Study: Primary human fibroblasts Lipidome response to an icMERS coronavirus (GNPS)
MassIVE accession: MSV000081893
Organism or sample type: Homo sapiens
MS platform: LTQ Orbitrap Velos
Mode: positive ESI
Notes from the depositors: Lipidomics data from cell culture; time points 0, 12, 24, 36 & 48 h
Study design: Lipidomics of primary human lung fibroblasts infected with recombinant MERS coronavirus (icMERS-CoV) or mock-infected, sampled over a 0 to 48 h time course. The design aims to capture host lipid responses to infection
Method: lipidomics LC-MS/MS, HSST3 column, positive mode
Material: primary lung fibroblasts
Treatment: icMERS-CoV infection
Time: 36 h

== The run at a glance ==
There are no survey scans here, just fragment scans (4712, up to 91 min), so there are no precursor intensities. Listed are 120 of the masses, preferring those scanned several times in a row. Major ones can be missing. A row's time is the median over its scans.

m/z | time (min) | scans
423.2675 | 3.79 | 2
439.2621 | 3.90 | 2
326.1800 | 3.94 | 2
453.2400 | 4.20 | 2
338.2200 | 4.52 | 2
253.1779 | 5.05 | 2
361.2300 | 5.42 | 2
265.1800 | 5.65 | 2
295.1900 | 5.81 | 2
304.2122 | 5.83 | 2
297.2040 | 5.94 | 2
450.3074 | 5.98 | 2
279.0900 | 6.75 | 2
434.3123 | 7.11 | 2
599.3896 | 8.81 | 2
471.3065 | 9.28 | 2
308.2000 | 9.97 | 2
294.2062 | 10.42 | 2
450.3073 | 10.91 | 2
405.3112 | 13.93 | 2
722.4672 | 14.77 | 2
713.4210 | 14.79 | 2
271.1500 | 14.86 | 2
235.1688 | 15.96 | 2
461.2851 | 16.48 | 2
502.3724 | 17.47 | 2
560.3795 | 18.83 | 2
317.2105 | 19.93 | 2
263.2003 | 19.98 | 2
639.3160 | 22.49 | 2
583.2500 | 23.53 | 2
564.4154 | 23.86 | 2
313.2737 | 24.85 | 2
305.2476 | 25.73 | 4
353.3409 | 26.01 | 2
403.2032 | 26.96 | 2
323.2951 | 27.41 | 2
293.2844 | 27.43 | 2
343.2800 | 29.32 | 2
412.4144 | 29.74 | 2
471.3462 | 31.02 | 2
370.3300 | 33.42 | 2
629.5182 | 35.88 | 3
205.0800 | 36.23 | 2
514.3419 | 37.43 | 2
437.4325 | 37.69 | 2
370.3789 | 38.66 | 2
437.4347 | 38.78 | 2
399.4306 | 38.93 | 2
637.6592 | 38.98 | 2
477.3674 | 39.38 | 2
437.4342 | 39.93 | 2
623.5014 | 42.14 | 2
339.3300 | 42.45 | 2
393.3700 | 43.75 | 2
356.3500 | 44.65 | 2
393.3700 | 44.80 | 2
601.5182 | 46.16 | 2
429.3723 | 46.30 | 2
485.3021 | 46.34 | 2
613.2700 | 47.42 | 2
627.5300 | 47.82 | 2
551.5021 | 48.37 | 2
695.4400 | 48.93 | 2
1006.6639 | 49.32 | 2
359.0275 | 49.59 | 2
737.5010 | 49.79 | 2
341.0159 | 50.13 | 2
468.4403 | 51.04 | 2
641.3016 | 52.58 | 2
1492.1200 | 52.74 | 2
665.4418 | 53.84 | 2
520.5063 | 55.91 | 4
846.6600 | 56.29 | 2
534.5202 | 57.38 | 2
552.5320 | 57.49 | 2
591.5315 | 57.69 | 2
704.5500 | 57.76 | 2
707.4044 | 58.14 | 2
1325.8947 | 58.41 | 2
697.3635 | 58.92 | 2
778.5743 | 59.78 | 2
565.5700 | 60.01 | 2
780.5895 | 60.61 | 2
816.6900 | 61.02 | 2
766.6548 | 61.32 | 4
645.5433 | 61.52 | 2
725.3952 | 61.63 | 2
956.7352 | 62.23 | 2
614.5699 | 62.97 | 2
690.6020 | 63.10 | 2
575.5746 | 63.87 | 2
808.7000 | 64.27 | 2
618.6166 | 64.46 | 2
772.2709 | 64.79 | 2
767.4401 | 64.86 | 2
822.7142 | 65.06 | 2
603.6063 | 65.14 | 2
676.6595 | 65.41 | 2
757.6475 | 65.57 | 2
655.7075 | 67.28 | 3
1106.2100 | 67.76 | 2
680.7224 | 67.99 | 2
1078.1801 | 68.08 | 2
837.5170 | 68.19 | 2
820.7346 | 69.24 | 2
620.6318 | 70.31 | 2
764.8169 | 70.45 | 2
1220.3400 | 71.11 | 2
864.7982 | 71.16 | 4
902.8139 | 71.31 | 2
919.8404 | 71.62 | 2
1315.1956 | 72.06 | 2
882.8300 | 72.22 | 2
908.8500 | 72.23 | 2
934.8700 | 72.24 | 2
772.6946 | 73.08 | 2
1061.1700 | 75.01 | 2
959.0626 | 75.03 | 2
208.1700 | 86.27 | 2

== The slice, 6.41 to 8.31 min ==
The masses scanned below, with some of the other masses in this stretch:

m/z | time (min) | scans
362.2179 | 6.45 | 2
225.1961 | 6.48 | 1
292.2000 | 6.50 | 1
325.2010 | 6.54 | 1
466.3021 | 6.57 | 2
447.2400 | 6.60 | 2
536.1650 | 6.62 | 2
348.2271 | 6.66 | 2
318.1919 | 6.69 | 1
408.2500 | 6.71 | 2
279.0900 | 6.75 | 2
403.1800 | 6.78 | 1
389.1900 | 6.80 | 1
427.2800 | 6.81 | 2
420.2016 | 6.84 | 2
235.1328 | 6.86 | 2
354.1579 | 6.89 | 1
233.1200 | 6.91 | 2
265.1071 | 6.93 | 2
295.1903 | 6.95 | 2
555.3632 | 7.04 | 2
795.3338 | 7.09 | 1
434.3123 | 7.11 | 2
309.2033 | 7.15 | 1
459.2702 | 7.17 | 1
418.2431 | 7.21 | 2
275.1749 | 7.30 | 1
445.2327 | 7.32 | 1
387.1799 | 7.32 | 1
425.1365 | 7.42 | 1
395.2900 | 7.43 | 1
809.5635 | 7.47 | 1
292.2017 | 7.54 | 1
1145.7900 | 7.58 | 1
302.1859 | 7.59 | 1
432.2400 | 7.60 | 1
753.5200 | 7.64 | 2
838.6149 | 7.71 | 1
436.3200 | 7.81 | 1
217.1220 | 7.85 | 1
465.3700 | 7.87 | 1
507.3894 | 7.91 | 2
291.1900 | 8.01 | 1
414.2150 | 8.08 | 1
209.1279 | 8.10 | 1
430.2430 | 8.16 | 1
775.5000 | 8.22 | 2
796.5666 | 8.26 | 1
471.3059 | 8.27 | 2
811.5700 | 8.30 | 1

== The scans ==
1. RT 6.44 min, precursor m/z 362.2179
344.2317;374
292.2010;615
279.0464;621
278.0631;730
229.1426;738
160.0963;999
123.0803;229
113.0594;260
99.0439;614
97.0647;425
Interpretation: Composition C17H32NO7+; not identified further. This scan alone may not settle the call.
Peak assignments:
  97.0647 = C6H9O+
  99.0439 = C5H7O2+
  113.0594 = C6H9O2+
  123.0803 = C8H11O+
  160.0963 = C7H14NO3+
  229.1426 = C12H21O4+

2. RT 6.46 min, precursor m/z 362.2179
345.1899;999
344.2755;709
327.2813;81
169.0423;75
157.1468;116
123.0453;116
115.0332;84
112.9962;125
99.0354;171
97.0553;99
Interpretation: Composition C17H32NO7+; not identified further. This scan alone may not settle the call.

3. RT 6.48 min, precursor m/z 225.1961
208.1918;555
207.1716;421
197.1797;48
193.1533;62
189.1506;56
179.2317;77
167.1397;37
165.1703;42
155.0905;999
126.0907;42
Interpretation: Composition C13H25N2O+; not identified further. This scan alone may not settle the call. Some main peaks are unassigned, so the spectrum may be mixed.

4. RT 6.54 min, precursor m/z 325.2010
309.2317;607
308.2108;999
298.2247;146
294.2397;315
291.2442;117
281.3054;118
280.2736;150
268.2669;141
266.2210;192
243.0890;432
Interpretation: Composition C18H29O5+; not identified further. This scan alone may not settle the call. Some main peaks are unassigned, so the spectrum may be mixed.

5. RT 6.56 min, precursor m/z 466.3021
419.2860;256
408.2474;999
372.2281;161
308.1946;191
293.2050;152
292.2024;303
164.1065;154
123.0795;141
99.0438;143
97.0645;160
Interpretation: Not annotated.

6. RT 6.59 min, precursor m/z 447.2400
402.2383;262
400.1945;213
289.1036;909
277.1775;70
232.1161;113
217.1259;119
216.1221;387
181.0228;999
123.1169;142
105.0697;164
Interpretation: By mass alone: 123.1169 C9H15+, 105.0697 C8H9+.

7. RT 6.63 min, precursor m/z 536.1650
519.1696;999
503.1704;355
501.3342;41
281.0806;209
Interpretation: Likely siloxane background ion. This scan alone may not settle the call.

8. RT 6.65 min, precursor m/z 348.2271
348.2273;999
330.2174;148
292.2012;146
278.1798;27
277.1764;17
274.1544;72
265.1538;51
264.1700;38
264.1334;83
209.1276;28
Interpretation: Ion C19H30N3O3+, likely [M+H]+ of C19H29N3O3; structure open.
Peak assignments:
  209.1276 = C11H17N2O2+
  264.1334 = C13H18N3O3+ loss of C6H12
  264.1700 = C14H22N3O2+ loss of C5H8O
  265.1538 = C14H21N2O3+ loss of C5H9N
  274.1544 = C15H20N3O2+ loss of C4H10O
  292.2012 = C16H26N3O2+ loss of C3H4O
  330.2174 = C19H28N3O2+ loss of H2O
  348.2273 = C19H30N3O3+ (precursor)

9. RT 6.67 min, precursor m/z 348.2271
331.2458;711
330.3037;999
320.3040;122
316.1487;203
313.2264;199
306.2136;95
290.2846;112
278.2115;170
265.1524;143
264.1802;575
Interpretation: Ion formula probably C19H30N3O3+. This scan alone may not settle the call.

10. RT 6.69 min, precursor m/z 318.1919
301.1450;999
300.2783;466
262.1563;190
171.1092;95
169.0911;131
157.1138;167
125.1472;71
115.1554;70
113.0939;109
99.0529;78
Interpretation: Ion formula probably C15H28NO6+. This scan alone may not settle the call. Some main peaks are unassigned, so the spectrum may be mixed.

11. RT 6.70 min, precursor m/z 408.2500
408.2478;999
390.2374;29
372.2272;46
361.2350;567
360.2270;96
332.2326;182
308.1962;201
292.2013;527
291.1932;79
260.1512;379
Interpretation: Candidate ion formulas, none certain: C19H39NO6P+ 0.64; C21H34N3O5+ 0.25. If right, neutral C19H38NO6P, [M+H]+. If C19H39NO6P+: fragment formulas: 390.2374 C19H37NO5P+, 372.2272 C19H35NO4P+, 360.2270 C18H35NO4P+, 332.2326 C17H35NO3P+, 308.1962 C14H31NO4P+, 292.2013 C14H31NO3P+, 291.1932 C18H27O3+.

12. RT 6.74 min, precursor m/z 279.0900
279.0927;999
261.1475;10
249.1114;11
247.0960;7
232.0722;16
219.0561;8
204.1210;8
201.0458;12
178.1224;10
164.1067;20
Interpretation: Probably not a sample metabolite as such: calcium adduct ion, CaC10H22NO3Cl+.

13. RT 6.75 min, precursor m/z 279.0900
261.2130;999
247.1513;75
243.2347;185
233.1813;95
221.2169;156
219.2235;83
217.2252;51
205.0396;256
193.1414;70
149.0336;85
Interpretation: Ion formula probably C18H16OP+. This scan alone may not settle the call.

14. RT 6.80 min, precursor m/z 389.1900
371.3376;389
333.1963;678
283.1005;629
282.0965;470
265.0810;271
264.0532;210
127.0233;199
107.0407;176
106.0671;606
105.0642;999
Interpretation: By mass alone: 105.0642 C3H9N2O2+.

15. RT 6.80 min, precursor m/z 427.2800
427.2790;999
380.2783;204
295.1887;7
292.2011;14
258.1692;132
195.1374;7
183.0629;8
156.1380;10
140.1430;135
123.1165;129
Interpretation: By mass alone: 140.1430 C9H18N+, 123.1165 C9H15+. Candidate ion formulas, none certain: C22H39N2O6+ 0.24.

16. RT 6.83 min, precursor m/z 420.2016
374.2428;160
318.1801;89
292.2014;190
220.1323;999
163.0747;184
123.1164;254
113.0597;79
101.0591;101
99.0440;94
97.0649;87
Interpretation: By mass alone: 123.1164 C9H15+. Candidate ion formulas, none certain: C22H30NO7+ 0.29.

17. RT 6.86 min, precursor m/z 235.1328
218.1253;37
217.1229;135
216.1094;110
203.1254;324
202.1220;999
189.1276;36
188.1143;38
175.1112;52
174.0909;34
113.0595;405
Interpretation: Ion C14H19O3+, likely [M+H]+ of C14H18O3; structure open.

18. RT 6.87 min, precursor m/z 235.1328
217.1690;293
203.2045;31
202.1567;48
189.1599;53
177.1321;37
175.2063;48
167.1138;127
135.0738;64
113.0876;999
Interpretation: Ion formula probably C14H19O3+. This scan alone may not settle the call. Some main peaks are unassigned, so the spectrum may be mixed.

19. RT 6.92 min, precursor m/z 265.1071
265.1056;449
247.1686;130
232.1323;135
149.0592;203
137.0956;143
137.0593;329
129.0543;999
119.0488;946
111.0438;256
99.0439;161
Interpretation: Ion formula probably C14H17O5+.
Peak assignments:
  99.0439 = C5H7O2+
  111.0438 = C6H7O2+
  119.0488 = C8H7O+
  129.0543 = C6H9O3+
  137.0593 = C8H9O2+
  137.0956 = C9H13O+
  149.0592 = C9H9O2+
  265.1056 = C14H17O5+ (precursor)
Candidates for C14H16O5 [M+H]+, with the chance of each:
  Cc1ccc(C(=O)OC2COC3C(O)COC23)cc1: 0.23
  Cc1ccccc1C(=O)OC1COC2C(O)COC12 (in silico): 0.03
  something else: 0.74

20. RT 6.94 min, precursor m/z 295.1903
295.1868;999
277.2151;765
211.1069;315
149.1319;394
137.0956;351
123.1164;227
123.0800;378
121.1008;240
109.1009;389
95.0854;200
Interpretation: Composition C17H27O4+; not identified further.
Peak assignments:
  95.0854 = C7H11+
  109.1009 = C8H13+
  121.1008 = C9H13+
  123.0800 = C8H11O+
  123.1164 = C9H15+
  137.0956 = C9H13O+
  149.1319 = C11H17+
  295.1868 = C17H27O4+ (precursor)

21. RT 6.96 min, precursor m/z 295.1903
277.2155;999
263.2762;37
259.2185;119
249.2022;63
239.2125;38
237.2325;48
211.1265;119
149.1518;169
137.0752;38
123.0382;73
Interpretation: Composition C17H27O4+; not identified further. This scan alone may not settle the call. Some main peaks are unassigned, so the spectrum may be mixed.

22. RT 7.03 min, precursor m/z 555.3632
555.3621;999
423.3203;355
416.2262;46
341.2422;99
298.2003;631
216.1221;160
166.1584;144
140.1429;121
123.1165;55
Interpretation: Ion C29H51N2O8+, likely [M+H]+ of C29H50N2O8; structure open. This scan alone may not settle the call.
Peak assignments:
  123.1165 = C9H15+
  140.1429 = C9H18N+
  166.1584 = C11H20N+
  216.1221 = C10H18NO4+
  298.2003 = C16H28NO4+
  341.2422 = C18H33N2O4+
  416.2262 = C20H34NO8+
  423.3203 = C24H43N2O4+
  555.3621 = C29H51N2O8+ (precursor)

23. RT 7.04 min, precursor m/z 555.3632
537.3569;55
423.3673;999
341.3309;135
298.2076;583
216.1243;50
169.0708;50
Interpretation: Ion C29H51N2O8+, likely [M+H]+ of C29H50N2O8; structure open. This scan alone may not settle the call.
Peak assignments:
  169.0708 = C5H13O6+

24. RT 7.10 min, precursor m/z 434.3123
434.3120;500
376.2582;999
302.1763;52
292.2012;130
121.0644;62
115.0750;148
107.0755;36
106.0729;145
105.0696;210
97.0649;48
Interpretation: By mass alone: 105.0696 C8H9+.

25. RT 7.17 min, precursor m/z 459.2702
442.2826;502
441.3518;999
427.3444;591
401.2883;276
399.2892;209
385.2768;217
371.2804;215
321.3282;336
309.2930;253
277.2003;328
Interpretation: Composition C22H39N2O8+; not identified further. Another ion of the same compound would help confirm this. Some main peaks are unassigned, so the spectrum may be mixed.

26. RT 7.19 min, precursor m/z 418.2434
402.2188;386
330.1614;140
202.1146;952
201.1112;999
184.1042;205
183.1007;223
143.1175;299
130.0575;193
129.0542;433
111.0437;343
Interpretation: Composition C20H36NO8+; not identified further. Some main peaks are unassigned, so the spectrum may be mixed.

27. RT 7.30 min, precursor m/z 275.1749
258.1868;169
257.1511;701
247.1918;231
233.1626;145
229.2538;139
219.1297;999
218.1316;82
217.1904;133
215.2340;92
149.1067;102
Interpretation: Ion formula probably C16H23N2O2+. Another ion of the same compound would help confirm this. Some main peaks are unassigned, so the spectrum may be mixed.

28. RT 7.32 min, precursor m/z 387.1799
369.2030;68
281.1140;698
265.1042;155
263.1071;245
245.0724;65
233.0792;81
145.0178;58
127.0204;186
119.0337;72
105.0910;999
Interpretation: Ion formula probably C22H27O6+. Another ion of the same compound would help confirm this.
Peak assignments:
  105.0910 = C5H13O2+
  119.0337 = C4H7O4+
  233.0792 = C13H13O4+
  265.1042 = C14H17O5+
  281.1140 = C18H17O3+

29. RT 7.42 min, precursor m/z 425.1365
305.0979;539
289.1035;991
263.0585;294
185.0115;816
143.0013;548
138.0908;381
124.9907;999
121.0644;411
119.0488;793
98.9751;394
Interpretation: Ion formula probably C22H26KO6+. Another ion of the same compound would help confirm this.

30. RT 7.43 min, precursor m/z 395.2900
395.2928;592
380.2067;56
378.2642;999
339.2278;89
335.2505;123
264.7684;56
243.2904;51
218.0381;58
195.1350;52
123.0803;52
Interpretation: Ion formula probably C23H35N6+. This scan alone may not settle the call.
Peak assignments:
  195.1350 = C8H15N6+
  339.2278 = C19H27N6+ loss of C4H8
  378.2642 = C23H32N5+ loss of NH3
  395.2928 = C23H35N6+ (precursor)

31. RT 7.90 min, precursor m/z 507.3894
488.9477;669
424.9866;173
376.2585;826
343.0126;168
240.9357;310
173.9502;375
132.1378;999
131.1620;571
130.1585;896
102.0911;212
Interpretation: By mass alone: 132.1378 C7H18NO+, 130.1585 C8H20N+.

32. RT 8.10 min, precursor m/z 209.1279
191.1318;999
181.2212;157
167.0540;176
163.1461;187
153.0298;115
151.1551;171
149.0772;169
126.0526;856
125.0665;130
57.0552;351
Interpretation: Composition C11H17N2O2+; not identified further. This scan alone may not settle the call. Some main peaks are unassigned, so the spectrum may be mixed.

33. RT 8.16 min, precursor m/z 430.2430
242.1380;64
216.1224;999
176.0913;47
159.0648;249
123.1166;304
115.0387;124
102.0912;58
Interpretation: [M+H]+ of C21H35NO8, probably COC(=O)CCC(=O)OCCN1C(C)(C)CC(OC(=O)CCC(=O)OC)CC1(C)C. Likely class: Carboxylic acids and derivatives.
Peak assignments:
  102.0912 = C5H12NO+
  115.0387 = C5H7O3+
  123.1166 = C9H15+
  159.0648 = C7H11O4+
  176.0913 = C7H14NO4+
  216.1224 = C10H18NO4+
  242.1380 = C12H20NO4+
Candidates for C21H35NO8 [M+H]+, with the chance of each:
  COC(=O)CCC(=O)OCCN1C(C)(C)CC(OC(=O)CCC(=O)OC)CC1(C)C: 0.78
  something else: 0.22

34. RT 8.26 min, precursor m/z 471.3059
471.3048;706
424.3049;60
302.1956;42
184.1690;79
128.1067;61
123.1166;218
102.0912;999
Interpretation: Ion C24H43N2O7+, likely [M+H]+ of C24H42N2O7; structure open.
Peak assignments:
  102.0912 = C5H12NO+
  123.1166 = C9H15+
  128.1067 = C7H14NO+
  184.1690 = C11H22NO+
  302.1956 = C15H28NO5+
  471.3048 = C24H43N2O7+ (precursor)

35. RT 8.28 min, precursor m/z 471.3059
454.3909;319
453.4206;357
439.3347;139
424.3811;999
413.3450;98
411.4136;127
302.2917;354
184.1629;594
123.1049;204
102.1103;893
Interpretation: Ion formula probably C24H43N2O7+. This scan alone may not settle the call. Some main peaks are unassigned, so the spectrum may be mixed.

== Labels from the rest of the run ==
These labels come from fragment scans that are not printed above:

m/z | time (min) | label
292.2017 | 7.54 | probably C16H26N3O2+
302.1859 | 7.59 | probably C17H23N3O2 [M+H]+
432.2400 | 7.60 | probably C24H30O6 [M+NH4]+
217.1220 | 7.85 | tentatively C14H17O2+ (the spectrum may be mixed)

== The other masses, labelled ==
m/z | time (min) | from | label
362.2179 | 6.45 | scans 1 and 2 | probably C17H32NO7+
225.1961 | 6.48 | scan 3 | probably C13H25N2O+ (the spectrum may be mixed)
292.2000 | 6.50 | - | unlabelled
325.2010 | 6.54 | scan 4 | probably C18H29O5+ (the spectrum may be mixed)
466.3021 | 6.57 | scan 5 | unlabelled
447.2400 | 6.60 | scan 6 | unlabelled
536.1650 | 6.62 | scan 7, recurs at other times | probably a siloxane background ion (perhaps background, or a peak's tail)
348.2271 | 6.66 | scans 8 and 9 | probably C19H29N3O3 [M+H]+
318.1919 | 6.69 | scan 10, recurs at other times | tentatively C15H28NO6+ (the spectrum may be mixed) (perhaps background, or a peak's tail)
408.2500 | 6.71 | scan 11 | unlabelled
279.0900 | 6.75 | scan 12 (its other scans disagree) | probably a calcium adduct ion
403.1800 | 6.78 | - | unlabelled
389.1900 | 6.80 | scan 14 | unlabelled
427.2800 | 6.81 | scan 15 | unlabelled
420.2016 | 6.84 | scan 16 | unlabelled
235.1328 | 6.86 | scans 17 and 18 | probably C14H18O3 [M+H]+
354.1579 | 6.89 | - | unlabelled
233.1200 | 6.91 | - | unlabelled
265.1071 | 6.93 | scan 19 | tentatively C14H17O5+
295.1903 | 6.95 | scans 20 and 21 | C17H27O4+
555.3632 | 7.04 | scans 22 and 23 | probably C29H50N2O8 [M+H]+
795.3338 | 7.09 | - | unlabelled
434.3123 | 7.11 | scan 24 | unlabelled
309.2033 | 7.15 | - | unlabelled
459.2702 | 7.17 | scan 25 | probably C22H39N2O8+ (the spectrum may be mixed)
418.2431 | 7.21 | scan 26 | probably C20H36NO8+ (the spectrum may be mixed)
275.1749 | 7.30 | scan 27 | tentatively C16H23N2O2+ (the spectrum may be mixed)
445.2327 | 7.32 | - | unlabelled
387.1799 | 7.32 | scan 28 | tentatively C22H27O6+
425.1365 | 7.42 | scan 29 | tentatively C22H26KO6+
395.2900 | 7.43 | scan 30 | tentatively C23H35N6+
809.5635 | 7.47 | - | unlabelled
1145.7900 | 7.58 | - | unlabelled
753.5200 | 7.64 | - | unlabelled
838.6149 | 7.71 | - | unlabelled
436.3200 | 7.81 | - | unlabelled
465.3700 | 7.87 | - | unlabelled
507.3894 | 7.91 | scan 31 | unlabelled
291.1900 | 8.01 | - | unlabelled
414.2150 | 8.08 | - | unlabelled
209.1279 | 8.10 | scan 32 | probably C11H17N2O2+ (the spectrum may be mixed)
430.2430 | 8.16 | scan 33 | likely COC(=O)CCC(=O)OCCN1C(C)(C)CC(OC(=O)CCC(=O)OC)CC1(C)C, C21H35NO8 [M+H]+, usually a lab contaminant
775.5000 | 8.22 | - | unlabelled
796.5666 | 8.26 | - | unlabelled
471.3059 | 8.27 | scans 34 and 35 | probably C24H42N2O7 [M+H]+
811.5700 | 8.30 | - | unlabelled